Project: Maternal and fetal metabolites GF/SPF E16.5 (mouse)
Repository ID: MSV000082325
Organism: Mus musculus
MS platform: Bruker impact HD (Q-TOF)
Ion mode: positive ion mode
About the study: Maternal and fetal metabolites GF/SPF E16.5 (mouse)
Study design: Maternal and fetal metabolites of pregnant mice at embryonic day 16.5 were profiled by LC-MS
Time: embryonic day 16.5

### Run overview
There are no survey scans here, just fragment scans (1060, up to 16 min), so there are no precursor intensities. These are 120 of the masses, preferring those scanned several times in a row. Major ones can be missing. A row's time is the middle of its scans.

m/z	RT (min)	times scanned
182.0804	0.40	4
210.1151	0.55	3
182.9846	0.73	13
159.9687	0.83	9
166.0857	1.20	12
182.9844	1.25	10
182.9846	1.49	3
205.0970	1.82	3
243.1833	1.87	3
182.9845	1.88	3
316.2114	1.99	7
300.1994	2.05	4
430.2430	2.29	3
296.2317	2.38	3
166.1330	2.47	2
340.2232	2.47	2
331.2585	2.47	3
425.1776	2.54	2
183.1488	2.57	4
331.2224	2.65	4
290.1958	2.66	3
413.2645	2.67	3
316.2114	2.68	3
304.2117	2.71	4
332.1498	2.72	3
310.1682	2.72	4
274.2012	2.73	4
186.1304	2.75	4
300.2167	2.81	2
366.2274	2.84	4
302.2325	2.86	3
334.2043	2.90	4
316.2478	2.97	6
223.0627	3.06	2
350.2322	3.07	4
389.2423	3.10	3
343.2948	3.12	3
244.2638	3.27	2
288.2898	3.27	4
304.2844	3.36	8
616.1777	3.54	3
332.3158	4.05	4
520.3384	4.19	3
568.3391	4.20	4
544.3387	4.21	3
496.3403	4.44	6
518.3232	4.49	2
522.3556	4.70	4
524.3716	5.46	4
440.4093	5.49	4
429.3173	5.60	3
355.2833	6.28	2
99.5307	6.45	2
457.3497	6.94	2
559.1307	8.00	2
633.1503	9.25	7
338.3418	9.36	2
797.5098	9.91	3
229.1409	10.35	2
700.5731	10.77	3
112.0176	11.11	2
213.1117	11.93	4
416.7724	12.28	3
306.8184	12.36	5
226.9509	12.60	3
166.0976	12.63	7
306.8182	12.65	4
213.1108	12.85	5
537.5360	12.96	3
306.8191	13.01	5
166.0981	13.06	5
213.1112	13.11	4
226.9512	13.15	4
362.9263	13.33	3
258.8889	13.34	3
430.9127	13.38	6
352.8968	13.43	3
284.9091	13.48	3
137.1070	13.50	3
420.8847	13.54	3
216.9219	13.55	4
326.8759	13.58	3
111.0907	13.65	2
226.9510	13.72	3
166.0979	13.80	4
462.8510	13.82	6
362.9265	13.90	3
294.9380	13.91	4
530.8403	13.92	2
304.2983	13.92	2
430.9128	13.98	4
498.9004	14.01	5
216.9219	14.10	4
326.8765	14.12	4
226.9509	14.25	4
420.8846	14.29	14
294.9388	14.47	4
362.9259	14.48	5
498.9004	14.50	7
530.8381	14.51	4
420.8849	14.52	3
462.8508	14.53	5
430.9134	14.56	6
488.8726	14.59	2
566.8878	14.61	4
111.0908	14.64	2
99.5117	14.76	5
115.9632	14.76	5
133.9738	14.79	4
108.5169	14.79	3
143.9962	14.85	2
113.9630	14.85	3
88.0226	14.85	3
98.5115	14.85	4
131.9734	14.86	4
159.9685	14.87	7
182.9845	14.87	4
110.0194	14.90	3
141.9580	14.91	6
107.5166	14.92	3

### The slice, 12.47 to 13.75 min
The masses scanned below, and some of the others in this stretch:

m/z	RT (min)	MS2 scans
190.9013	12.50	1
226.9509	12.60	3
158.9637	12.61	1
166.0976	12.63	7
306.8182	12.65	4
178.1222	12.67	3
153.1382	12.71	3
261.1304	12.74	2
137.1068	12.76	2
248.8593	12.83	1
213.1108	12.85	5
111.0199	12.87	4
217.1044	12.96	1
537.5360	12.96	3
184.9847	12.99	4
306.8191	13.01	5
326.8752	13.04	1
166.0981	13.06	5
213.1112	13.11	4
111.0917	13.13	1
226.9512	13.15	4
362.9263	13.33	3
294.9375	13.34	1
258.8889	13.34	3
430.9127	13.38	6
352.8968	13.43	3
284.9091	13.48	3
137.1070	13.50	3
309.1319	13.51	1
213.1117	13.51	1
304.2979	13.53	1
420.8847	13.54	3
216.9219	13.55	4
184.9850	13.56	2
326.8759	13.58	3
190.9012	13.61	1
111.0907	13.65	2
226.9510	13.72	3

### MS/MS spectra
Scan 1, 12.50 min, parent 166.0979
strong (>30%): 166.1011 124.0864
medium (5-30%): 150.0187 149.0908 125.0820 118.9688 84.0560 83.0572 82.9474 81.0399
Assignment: Precursor loses C2H2O to 124.0864.

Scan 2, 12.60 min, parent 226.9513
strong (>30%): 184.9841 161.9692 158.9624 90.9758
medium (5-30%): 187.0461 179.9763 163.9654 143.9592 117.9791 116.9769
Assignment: Likely salt cluster ion.

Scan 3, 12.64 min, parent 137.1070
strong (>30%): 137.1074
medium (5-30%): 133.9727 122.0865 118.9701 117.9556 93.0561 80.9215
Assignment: Ion formula probably C8H13N2+.

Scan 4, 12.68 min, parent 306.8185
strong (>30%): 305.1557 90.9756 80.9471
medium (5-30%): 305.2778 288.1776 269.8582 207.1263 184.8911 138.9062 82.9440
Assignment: Likely inorganic or metal-containing ion.

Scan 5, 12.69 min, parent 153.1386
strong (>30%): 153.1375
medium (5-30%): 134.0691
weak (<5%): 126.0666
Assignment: Ion formula probably C9H17N2+. A better scan would help confirm this.

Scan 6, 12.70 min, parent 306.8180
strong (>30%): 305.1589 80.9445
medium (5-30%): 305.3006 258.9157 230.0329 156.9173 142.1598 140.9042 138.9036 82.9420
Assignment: Likely inorganic or metal-containing ion. A better scan would help confirm this.

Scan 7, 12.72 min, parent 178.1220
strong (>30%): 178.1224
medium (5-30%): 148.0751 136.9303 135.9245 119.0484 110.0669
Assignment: Ion formula C11H16NO+; adduct and structure open. A better scan would help confirm this.

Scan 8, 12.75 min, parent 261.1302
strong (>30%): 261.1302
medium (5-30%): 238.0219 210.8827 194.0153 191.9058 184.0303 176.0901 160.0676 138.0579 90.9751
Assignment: Unknown.

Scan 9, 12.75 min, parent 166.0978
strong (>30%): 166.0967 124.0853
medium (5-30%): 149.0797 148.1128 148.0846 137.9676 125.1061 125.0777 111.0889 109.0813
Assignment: Ion formula probably C8H12N3O+. A better scan would help confirm this.

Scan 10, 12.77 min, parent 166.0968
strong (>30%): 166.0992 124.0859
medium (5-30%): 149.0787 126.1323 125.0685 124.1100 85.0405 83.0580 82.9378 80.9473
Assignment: Precursor loses C2H2O to 124.0859.

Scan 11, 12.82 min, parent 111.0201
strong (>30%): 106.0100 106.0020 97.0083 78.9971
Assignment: Ion formula probably C2H8O3P+.

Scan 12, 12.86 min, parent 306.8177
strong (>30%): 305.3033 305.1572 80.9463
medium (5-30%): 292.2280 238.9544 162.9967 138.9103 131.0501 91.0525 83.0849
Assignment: Likely inorganic or metal-containing ion. A better scan would help confirm this.

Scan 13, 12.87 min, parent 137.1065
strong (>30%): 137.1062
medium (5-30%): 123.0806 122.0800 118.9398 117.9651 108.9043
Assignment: Ion formula probably C8H13N2+.

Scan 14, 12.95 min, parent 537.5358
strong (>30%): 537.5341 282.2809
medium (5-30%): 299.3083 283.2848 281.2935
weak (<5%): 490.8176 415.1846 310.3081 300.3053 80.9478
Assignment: Ion formula probably C34H69N2O2+. A better scan would help confirm this.

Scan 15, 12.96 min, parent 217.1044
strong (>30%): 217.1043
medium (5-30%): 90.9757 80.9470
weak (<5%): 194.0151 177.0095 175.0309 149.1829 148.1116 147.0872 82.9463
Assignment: Likely inorganic or metal-containing ion.

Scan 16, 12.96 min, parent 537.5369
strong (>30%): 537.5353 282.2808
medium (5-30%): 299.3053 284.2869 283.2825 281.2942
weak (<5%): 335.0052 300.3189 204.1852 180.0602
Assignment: Ion formula probably C34H69N2O2+.

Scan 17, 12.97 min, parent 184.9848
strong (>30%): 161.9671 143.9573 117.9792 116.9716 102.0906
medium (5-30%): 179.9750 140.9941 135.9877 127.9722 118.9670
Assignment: Likely inorganic or metal-containing ion.

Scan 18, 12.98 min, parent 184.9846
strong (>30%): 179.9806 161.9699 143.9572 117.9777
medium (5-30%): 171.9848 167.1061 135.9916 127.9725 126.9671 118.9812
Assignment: Likely inorganic or metal-containing ion.

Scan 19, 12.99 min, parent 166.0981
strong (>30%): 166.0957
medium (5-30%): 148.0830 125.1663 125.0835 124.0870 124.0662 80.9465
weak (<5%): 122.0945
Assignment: Ion formula probably C8H12N3O+. A better scan would help confirm this.
Assigned peaks:
166.0957 C8H12N3O+ precursor
124.0870 C6H10N3+ loss of C2H2O

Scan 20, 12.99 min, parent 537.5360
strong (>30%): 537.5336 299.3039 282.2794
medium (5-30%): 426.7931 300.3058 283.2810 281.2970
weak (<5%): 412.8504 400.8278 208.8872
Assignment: [M+H]+ of C34H68N2O2; a weak lead is N-[2-(hexadecanoylamino)ethyl]hexadecanamide, CCCCCCCCCCCCCCCC(=O)NCCNC(=O)CCCCCCCCCCCCCCC or something close to it. Likely class: Fatty Acyls. A better scan would help confirm this.
Assigned peaks:
537.5336 C34H69N2O2+ precursor
299.3039 C18H39N2O+
282.2794 C18H36NO+

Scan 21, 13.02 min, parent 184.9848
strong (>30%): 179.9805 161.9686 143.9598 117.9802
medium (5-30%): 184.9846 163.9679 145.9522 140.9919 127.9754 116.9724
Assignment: Likely inorganic or metal-containing ion.

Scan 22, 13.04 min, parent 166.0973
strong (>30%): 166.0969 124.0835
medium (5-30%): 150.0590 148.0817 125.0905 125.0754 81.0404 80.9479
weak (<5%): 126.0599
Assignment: Ion formula C8H12N3O+; adduct and structure open. A better scan would help confirm this.

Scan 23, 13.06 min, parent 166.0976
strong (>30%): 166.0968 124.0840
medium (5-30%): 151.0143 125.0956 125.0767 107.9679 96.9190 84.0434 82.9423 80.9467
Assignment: Ion formula probably C8H12N3O+. A better scan would help confirm this.

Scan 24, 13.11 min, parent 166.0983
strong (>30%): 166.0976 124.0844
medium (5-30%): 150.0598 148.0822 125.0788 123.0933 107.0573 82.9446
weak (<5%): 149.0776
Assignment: Ion formula probably C8H12N3O+. A better scan would help confirm this.

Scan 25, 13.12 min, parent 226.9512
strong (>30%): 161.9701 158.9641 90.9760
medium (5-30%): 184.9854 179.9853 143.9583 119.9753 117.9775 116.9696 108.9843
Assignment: Likely salt cluster ion.

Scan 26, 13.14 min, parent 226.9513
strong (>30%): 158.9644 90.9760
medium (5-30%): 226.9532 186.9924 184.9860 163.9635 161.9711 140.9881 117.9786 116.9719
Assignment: Likely salt cluster ion.

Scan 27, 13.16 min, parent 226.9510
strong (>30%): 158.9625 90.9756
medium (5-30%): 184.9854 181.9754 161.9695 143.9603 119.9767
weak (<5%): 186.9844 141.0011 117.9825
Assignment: Likely salt cluster ion.

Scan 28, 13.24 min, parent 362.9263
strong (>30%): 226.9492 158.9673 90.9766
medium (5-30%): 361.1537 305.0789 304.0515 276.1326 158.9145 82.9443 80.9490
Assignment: Likely salt cluster ion. A better scan would help confirm this.

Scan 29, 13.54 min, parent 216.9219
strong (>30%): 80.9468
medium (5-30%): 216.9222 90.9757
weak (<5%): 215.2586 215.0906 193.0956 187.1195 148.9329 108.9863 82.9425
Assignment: Likely salt cluster ion: C2O2ClF3Na3+.

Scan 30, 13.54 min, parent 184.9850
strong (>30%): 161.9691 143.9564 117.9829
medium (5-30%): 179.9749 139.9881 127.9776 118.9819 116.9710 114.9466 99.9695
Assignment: Likely inorganic or metal-containing ion.

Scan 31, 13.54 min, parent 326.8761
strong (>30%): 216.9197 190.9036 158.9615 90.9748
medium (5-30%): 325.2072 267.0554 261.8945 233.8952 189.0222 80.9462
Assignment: Likely inorganic or metal-containing ion. A better scan would help confirm this.

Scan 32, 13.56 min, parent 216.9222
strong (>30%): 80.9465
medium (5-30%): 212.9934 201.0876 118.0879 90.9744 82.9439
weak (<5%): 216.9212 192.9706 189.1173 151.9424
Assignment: Likely salt cluster ion: C2O2ClF3Na3+.

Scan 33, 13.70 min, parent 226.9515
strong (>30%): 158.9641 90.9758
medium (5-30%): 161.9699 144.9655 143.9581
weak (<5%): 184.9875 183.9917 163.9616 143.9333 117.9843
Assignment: Likely salt cluster ion.

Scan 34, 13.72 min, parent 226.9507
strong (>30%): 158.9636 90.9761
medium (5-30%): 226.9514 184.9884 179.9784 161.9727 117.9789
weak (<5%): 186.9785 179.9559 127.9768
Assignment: Likely salt cluster ion.

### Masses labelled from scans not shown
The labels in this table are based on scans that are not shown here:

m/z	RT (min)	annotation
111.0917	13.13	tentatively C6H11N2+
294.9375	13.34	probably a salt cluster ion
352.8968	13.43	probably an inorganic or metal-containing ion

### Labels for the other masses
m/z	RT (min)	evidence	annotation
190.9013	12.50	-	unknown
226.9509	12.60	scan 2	probably a salt cluster ion
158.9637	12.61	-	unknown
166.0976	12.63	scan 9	tentatively C8H12N3O+
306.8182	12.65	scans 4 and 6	probably an inorganic or metal-containing ion
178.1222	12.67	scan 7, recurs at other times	probably C11H16NO+ (perhaps background, or a peak's tail)
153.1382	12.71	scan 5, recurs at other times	tentatively C9H17N2+ (perhaps background, or a peak's tail)
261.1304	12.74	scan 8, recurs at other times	unknown (perhaps background, or a peak's tail)
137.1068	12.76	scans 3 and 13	tentatively C8H13N2+
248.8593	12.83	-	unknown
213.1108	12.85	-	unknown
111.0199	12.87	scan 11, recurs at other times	tentatively C2H8O3P+ (perhaps background, or a peak's tail)
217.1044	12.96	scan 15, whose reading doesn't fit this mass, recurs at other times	unknown (perhaps background, or a peak's tail)
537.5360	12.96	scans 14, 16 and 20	tentatively N-[2-(hexadecanoylamino)ethyl]hexadecanamide or an isomer, C34H68N2O2 [M+H]+, usually a lab contaminant
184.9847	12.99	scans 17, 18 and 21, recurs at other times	probably an inorganic or metal-containing ion (perhaps background, or a peak's tail)
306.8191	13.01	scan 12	probably an inorganic or metal-containing ion
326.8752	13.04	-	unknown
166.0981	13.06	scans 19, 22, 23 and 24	tentatively C8H12N3O+
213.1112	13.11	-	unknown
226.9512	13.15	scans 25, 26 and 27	probably a salt cluster ion
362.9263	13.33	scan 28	probably a salt cluster ion
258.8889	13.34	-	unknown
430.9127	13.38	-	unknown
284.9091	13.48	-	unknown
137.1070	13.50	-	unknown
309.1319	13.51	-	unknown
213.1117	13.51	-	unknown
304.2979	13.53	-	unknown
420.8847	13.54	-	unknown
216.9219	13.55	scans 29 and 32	probably a salt cluster ion
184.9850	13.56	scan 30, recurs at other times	probably an inorganic or metal-containing ion (perhaps background, or a peak's tail)
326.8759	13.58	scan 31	probably an inorganic or metal-containing ion
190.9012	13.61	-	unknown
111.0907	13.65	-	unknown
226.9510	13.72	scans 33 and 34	probably a salt cluster ion